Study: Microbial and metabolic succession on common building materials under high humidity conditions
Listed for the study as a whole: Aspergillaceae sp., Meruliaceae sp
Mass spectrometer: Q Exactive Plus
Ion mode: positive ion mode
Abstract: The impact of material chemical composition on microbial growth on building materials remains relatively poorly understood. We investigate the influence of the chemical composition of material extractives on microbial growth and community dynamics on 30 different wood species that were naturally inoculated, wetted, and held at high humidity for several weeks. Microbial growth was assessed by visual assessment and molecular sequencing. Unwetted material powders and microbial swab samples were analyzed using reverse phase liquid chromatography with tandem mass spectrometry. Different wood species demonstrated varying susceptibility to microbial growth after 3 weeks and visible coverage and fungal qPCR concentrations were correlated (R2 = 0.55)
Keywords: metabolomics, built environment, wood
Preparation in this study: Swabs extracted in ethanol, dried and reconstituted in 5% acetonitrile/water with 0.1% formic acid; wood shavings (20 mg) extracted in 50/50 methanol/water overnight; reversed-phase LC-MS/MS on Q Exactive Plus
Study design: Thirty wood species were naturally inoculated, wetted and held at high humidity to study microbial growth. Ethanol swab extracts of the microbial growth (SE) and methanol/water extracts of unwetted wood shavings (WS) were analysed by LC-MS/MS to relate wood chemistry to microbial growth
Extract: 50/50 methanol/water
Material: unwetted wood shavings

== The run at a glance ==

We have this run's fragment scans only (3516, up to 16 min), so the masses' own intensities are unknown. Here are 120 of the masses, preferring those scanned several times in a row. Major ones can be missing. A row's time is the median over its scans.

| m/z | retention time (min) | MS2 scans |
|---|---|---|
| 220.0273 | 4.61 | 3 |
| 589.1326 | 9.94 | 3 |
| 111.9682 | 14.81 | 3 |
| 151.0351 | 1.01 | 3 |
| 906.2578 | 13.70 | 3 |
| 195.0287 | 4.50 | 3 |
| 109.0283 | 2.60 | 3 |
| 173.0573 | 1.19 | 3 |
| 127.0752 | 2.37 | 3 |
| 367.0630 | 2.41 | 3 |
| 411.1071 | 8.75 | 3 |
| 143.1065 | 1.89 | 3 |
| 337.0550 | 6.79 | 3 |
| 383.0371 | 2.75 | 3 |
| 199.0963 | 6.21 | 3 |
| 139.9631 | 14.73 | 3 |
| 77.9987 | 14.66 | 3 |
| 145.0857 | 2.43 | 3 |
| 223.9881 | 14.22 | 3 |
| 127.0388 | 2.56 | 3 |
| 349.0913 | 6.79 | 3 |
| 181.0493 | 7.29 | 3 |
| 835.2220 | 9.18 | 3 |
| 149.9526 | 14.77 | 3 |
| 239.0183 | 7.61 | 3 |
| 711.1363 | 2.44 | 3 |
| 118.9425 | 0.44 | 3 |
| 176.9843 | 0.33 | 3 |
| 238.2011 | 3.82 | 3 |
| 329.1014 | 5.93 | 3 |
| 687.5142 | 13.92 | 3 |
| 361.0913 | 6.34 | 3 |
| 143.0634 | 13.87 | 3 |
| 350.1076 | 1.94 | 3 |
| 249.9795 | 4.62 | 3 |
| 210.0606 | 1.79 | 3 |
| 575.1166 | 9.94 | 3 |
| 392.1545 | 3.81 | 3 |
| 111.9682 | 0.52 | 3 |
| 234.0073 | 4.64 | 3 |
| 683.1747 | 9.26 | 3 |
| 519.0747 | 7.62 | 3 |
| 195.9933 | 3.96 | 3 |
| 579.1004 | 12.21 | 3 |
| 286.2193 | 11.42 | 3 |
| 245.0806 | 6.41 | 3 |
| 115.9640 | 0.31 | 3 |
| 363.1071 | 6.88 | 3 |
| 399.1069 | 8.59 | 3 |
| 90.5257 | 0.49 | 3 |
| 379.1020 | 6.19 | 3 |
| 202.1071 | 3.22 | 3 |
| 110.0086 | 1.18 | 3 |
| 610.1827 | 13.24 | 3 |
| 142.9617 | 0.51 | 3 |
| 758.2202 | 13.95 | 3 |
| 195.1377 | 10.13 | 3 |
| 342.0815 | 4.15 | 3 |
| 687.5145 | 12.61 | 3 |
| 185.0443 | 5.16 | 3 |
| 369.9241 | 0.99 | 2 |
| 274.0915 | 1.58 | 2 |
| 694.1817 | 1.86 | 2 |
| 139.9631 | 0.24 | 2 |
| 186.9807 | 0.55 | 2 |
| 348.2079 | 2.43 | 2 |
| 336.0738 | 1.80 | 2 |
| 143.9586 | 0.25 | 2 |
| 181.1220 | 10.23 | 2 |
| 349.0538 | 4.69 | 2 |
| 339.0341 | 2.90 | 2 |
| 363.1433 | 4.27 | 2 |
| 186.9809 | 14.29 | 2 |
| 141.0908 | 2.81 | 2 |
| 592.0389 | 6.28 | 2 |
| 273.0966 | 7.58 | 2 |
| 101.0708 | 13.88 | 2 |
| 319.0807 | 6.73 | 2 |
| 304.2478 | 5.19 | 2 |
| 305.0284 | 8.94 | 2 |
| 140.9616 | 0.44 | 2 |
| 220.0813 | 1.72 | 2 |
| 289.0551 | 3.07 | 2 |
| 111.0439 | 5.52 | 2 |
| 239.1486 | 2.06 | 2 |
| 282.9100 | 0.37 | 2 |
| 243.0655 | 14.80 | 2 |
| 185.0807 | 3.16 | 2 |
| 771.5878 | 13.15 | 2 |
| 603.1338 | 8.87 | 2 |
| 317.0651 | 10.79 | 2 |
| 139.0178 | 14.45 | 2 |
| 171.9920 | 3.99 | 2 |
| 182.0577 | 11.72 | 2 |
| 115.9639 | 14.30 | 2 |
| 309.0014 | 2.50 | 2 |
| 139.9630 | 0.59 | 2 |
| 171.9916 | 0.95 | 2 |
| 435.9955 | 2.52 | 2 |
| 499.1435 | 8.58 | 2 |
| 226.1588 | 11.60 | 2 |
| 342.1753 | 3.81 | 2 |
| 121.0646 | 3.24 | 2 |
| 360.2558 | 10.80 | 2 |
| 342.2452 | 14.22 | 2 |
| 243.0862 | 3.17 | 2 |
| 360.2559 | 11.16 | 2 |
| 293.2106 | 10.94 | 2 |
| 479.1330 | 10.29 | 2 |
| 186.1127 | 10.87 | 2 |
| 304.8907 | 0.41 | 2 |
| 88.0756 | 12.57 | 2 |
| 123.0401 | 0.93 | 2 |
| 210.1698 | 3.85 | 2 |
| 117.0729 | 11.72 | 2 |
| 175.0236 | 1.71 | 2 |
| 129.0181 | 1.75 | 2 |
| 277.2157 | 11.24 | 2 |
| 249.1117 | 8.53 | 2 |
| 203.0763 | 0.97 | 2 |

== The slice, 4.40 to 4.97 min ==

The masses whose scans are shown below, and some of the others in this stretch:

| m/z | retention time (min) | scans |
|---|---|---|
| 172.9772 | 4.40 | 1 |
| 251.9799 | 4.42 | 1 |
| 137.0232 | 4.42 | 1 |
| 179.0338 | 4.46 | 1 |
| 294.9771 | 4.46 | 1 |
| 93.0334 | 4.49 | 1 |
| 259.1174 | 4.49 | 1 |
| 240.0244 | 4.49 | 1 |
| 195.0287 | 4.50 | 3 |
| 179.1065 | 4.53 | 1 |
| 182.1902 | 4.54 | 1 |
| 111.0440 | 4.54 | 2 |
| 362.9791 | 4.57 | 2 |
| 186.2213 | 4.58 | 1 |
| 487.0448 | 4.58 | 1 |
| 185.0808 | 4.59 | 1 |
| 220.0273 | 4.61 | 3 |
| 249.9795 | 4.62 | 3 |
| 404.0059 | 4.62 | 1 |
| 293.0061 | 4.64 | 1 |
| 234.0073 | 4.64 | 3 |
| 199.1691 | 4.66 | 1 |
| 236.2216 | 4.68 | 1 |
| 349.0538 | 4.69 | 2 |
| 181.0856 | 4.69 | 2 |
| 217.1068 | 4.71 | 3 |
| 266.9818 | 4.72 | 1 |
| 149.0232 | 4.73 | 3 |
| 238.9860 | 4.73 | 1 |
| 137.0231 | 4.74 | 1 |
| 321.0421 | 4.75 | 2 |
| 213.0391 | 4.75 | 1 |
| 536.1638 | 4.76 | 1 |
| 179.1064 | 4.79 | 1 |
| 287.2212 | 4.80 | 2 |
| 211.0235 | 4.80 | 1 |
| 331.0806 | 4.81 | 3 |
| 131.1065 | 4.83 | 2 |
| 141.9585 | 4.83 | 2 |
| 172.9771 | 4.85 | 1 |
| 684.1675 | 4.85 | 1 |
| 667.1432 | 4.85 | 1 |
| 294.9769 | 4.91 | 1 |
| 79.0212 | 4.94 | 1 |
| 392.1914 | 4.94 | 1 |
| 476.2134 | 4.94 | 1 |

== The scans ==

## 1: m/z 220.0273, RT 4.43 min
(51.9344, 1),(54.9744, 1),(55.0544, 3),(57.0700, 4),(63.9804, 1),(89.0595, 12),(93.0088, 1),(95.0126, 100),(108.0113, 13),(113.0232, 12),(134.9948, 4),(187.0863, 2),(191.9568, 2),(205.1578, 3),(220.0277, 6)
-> C7H10NO5S+; most likely C7H9NO5S as [M+H]+. No structure assigned. Likely class: Furans.
Peak formulas, by exact mass:
- 220.0277 precursor
- 113.0232 C5H5O3+
- 108.0113 C2H6NO2S+
- 95.0126 C5H3O2+
- 89.0595 C4H9O2+
Possible structures for C7H9NO5S [M+H]+ (probability):
- O=C(NCCS(=O)(=O)O)c1ccco1 (in silico): 22%
- something else: 78%

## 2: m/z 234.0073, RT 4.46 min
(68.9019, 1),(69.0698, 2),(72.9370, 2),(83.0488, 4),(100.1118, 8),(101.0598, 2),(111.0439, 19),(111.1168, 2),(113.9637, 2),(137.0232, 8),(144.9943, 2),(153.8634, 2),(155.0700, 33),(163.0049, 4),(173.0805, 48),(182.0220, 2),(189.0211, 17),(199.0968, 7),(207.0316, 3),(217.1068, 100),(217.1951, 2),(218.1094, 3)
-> Fragments with one fitting formula: 111.0439 C6H7O2+.

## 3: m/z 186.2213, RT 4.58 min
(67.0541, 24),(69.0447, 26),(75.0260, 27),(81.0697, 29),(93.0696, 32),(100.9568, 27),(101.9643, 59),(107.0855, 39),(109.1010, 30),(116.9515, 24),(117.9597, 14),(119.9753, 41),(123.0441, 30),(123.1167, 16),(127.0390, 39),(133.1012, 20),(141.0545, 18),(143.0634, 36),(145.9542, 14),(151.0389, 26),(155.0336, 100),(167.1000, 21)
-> Ion formula probably C12H28N+. Much of the strong signal is not assigned to this ion.

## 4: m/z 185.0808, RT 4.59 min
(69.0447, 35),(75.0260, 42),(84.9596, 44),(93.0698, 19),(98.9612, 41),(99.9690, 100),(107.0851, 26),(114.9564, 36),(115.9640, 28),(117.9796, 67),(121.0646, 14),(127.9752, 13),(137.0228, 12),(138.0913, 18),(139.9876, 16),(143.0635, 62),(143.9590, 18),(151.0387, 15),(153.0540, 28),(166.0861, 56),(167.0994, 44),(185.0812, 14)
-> C9H13O4+; most likely C9H12O4 as [M+H]+. No structure assigned. Much of the strong signal is not assigned to this ion.

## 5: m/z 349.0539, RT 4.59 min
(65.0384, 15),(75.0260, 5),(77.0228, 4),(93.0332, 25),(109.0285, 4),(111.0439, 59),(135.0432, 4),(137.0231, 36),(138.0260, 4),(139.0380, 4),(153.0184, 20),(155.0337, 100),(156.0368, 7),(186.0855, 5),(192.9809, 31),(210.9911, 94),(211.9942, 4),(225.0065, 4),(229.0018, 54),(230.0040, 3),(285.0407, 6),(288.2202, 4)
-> C14H14NaO9+; most likely C14H14O9 as [M+Na]+. No structure assigned. This ion alone may not settle the call.
Peak formulas, by exact mass:
- 155.0337 C7H7O4+
- 153.0184 C7H5O4+
- 139.0380 C7H7O3+
- 137.0231 C7H5O3+
- 111.0439 C6H7O2+
- 93.0332 C6H5O+
- 77.0228 C2H5O3+
- 65.0384 C5H5+

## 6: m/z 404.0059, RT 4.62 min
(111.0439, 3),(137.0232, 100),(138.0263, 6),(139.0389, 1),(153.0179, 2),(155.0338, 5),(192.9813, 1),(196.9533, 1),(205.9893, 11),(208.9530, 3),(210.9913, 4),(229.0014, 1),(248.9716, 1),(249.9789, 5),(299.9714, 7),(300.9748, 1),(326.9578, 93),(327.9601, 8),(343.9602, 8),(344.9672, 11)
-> Reads as inorganic or metal-containing ion.

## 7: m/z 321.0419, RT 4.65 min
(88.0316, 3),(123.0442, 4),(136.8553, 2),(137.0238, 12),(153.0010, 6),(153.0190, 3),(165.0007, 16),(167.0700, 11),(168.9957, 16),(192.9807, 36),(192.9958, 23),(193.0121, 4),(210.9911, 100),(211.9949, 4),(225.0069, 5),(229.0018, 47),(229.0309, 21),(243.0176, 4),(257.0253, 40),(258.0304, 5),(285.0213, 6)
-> Probably not a sample metabolite as such: calcium adduct ion, CaC18H12NONa+.

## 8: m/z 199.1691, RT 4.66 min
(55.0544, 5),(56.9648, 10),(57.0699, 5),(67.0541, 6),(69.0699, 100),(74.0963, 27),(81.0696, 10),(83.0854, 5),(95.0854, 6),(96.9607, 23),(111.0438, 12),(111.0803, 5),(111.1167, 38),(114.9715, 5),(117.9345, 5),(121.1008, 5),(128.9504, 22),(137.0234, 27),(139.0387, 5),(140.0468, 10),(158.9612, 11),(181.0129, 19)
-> Ion formula probably C12H23O2+. This scan alone may not settle the call. Much of the strong signal is not assigned to this ion.

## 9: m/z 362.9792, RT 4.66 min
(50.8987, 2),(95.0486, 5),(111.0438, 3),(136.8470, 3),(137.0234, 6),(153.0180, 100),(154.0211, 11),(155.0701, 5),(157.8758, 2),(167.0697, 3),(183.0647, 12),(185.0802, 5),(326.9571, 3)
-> Tentative formulas, best first: C10H14KO8P2+ 0.17.

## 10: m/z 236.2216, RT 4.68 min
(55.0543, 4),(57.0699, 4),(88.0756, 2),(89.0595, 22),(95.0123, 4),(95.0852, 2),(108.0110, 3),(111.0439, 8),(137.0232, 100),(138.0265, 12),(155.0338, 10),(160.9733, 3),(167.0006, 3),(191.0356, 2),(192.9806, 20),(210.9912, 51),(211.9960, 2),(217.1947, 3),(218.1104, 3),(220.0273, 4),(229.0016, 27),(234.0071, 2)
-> Ion formula probably C12H30NO3+. This ion alone may not settle the call. Much of the strong signal is not assigned to this ion.

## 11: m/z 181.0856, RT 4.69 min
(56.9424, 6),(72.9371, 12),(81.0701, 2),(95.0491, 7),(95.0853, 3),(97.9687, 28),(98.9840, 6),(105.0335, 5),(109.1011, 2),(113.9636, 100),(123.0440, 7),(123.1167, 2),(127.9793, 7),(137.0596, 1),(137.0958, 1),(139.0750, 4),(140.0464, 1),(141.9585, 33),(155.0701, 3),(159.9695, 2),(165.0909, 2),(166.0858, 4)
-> The ion is C10H13O3+. Much of the strong signal is not assigned to this ion.

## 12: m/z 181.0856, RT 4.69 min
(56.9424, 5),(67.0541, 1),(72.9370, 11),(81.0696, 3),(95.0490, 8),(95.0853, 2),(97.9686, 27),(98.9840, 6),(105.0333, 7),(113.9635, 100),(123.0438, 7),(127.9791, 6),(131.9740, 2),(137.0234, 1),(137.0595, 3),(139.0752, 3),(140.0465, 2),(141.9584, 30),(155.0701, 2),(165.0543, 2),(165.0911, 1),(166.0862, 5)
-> The ion is C10H13O3+. Much of the strong signal is not assigned to this ion.

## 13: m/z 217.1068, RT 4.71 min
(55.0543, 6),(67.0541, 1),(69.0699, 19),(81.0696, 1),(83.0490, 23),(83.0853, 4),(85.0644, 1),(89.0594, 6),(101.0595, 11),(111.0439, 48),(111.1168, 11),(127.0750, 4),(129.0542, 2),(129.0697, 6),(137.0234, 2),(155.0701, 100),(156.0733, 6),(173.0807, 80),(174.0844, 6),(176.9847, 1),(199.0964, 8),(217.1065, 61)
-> [M+H]+ of C10H16O5; best candidate, uncertain: Lactone G (AA-DEG), O=C1CCCCC(=O)OCCOCCO1.
Peak formulas, by exact mass:
- 217.1065 precursor
- 199.0964 C10H15O4+ loss of H2O
- 173.0807 C8H13O4+ loss of C2H4O
- 155.0701 C8H11O3+ loss of C2H6O2
- 127.0750 C7H11O2+ loss of C3H6O3
- 111.1168 C8H15+
- 111.0439 C6H7O2+
- 101.0595 C5H9O2+
- 89.0594 C4H9O2+
- 83.0853 C6H11+
- 83.0490 C5H7O+
- 69.0699 C5H9+
- 55.0543 C4H7+
Possible structures for C10H16O5 [M+H]+ (probability):
- Lactone G (AA-DEG), O=C1CCCCC(=O)OCCOCCO1: 61%
- something else: 39%

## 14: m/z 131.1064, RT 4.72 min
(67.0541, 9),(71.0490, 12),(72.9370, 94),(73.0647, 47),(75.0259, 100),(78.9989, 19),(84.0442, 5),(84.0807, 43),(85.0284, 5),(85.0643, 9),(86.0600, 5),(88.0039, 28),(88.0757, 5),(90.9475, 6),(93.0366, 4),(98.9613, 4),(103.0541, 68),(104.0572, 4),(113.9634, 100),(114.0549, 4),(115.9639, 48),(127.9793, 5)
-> Fragments with one fitting formula: 88.0757 C4H10NO+, 86.0600 C4H8NO+, 84.0807 C5H10N+, 73.0647 C4H9O+, 71.0490 C4H7O+.

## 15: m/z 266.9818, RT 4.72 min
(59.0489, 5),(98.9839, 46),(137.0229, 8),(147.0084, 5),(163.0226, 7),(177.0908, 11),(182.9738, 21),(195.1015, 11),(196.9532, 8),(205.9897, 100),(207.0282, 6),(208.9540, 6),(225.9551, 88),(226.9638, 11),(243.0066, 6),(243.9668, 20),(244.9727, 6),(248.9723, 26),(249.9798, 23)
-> Reads as inorganic or metal-containing ion.

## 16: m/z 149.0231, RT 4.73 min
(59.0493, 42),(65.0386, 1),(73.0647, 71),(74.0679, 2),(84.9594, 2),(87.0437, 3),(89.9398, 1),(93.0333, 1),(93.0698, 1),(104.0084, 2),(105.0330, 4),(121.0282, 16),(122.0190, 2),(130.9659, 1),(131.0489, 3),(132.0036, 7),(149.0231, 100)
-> Ion formula probably C8H5O3+. May be an in-source fragment.

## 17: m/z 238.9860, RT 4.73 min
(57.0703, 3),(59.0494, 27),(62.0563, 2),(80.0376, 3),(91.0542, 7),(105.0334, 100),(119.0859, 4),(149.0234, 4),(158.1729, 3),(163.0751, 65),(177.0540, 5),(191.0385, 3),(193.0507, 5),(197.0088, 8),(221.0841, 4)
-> No confident match or formula.

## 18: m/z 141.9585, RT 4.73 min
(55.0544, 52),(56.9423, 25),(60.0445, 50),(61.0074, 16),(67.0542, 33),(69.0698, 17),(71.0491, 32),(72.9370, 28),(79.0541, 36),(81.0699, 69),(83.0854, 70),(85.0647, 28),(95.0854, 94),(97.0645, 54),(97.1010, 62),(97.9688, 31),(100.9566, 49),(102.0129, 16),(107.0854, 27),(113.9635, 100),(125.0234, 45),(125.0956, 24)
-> Probably not a sample metabolite as such: iron adduct ion, FeC3H4NO2+.

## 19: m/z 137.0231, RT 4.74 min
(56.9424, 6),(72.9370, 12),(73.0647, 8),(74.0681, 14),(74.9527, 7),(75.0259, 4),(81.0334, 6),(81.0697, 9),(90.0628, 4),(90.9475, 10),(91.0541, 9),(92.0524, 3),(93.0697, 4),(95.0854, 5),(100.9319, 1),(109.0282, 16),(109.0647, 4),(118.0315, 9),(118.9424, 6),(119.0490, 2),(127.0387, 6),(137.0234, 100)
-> Ion formula probably C7H5O3+.

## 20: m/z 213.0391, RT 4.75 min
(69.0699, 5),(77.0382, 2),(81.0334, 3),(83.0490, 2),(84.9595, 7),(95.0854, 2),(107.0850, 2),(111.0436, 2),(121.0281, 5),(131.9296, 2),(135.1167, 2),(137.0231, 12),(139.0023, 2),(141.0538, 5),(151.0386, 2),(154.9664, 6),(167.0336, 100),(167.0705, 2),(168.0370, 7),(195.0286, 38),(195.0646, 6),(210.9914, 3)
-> C9H9O6+; most likely C9H8O6 as [M+H]+. No structure assigned.
Peak formulas, by exact mass:
- 195.0286 C9H7O5+ loss of H2O
- 167.0336 C8H7O4+ loss of CH2O2
- 141.0538 C7H9O3+ loss of C2O3
- 137.0231 C7H5O3+ loss of C2H4O3
- 121.0281 C7H5O2+ loss of C2H4O4

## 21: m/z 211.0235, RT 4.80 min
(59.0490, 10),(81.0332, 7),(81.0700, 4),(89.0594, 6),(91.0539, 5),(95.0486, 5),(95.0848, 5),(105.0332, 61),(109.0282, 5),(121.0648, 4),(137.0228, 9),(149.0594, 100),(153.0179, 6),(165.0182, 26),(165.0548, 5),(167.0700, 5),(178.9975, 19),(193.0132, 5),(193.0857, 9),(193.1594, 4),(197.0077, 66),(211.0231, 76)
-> The ion is C9H7O6+.
Peak formulas, by exact mass:
- 211.0231 precursor
- 197.0077 C8H5O6+ loss of CH2
- 193.0132 C9H5O5+ loss of H2O
- 165.0182 C8H5O4+ loss of CH2O2
- 153.0179 C7H5O4+ loss of C2H2O2
- 137.0228 C7H5O3+ loss of C2H2O3
- 109.0282 C6H5O2+
- 105.0332 C7H5O+
- 95.0486 C6H7O+
- 81.0332 C5H5O+
Possible structures for C9H6O6 [M+H]+ (probability):
- Trimesic acid, O=C(O)c1cc(C(=O)O)cc(C(=O)O)c1: 32%
- something else: 68%

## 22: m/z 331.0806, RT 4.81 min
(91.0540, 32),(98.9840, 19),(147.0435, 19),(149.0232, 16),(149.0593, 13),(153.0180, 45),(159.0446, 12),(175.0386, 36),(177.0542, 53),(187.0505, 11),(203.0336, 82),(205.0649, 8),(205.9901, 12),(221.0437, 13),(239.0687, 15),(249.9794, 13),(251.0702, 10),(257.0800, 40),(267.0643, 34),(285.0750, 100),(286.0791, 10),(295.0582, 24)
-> The ion is C17H15O7+.
Peak formulas, by exact mass:
- 295.0582 C17H11O5+ loss of 2 H2O
- 285.0750 C16H13O5+ loss of CH2O2
- 267.0643 C16H11O4+ loss of CH2O2 + H2O
- 257.0800 C15H13O4+ loss of C2H2O3
- 251.0702 C16H11O3+ loss of CH4O4
- 239.0687 C15H11O3+ loss of C2H4O4
- 221.0437 C11H9O5+
- 205.0649 C15H9O+
- 203.0336 C11H7O4+
- 177.0542 C10H9O3+
- 175.0386 C10H7O3+
- 159.0446 C10H7O2+
- 153.0180 C7H5O4+
- 149.0593 C9H9O2+
- 149.0232 C8H5O3+
- 147.0435 C9H7O2+
- 91.0540 C7H7+

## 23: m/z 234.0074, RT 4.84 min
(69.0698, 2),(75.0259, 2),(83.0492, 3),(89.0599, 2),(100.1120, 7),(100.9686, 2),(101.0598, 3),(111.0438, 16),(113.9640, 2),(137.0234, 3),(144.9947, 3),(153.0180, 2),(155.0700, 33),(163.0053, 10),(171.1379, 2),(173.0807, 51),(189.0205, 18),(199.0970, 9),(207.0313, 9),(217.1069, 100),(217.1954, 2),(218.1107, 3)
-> Fragments with one fitting formula: 111.0438 C6H7O2+.

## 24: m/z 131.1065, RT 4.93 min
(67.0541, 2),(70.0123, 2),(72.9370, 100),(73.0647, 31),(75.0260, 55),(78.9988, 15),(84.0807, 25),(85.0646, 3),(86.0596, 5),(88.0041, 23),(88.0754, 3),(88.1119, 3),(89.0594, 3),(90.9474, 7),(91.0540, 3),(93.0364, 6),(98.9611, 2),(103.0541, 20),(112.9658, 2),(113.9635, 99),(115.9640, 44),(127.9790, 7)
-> Fragments with one fitting formula: 86.0596 C4H8NO+, 84.0807 C5H10N+, 73.0647 C4H9O+.

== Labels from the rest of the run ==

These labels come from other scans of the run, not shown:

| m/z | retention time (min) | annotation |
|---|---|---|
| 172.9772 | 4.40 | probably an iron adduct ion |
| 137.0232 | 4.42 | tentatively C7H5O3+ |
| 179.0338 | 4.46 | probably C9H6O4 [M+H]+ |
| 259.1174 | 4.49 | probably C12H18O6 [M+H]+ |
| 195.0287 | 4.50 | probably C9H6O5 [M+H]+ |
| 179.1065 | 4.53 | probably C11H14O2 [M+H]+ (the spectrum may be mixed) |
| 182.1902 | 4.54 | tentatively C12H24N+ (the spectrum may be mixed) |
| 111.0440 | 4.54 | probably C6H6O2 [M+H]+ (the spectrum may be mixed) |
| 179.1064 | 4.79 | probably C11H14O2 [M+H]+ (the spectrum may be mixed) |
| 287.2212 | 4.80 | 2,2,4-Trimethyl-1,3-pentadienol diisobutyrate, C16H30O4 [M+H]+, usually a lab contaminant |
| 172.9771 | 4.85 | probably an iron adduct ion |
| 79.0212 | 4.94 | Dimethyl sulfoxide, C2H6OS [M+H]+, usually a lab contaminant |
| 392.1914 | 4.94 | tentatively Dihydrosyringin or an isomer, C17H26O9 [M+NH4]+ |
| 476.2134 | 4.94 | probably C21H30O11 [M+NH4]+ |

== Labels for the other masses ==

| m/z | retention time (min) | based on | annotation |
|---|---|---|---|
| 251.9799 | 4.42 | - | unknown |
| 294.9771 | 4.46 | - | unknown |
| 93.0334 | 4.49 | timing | probably [M+H-H2O]+ of the molecule that gives 111.0440 (C6H6O2) |
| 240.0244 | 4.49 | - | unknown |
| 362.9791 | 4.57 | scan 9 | unknown |
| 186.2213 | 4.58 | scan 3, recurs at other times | tentatively C12H28N+ (the spectrum may be mixed) (perhaps background, or a peak's tail) |
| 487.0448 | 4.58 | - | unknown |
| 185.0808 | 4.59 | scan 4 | probably C9H12O4 [M+H]+ (the spectrum may be mixed) |
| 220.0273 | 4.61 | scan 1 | probably C7H9NO5S [M+H]+ |
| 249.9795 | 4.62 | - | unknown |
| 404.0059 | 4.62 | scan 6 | probably an inorganic or metal-containing ion |
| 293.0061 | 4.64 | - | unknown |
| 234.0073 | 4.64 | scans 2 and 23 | unknown |
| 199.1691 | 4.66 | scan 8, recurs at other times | tentatively C12H23O2+ (the spectrum may be mixed) (perhaps background, or a peak's tail) |
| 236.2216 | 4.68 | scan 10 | tentatively C12H30NO3+ (the spectrum may be mixed) |
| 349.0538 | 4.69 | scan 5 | probably C14H14O9 [M+Na]+ |
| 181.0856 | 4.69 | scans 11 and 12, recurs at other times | probably C10H13O3+ (the spectrum may be mixed) (perhaps background, or a peak's tail) |
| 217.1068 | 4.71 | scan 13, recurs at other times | tentatively Lactone G (AA-DEG), C10H16O5 [M+H]+, usually a lab contaminant (perhaps background, or a peak's tail) |
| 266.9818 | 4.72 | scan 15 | probably an inorganic or metal-containing ion |
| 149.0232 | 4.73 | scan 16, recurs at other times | tentatively C8H5O3+ (perhaps background, or a peak's tail) |
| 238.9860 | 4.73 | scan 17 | unknown |
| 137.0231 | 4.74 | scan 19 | tentatively C7H5O3+ |
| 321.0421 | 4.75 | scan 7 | probably a calcium adduct ion |
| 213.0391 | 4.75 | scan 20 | probably C9H8O6 [M+H]+ |
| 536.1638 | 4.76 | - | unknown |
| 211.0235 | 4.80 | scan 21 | C9H7O6+ |
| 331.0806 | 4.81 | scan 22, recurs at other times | C17H15O7+ (perhaps background, or a peak's tail) |
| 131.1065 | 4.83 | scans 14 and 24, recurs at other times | unknown (perhaps background, or a peak's tail) |
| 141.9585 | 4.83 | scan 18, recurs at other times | probably an iron adduct ion (perhaps background, or a peak's tail) |
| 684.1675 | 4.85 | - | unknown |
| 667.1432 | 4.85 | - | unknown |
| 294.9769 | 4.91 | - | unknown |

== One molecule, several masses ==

- At 4.54 min, 2 masses probably come from one molecule, C6H6O2: 111.0440 [M+H]+ and 93.0334 [M+H-H2O]+.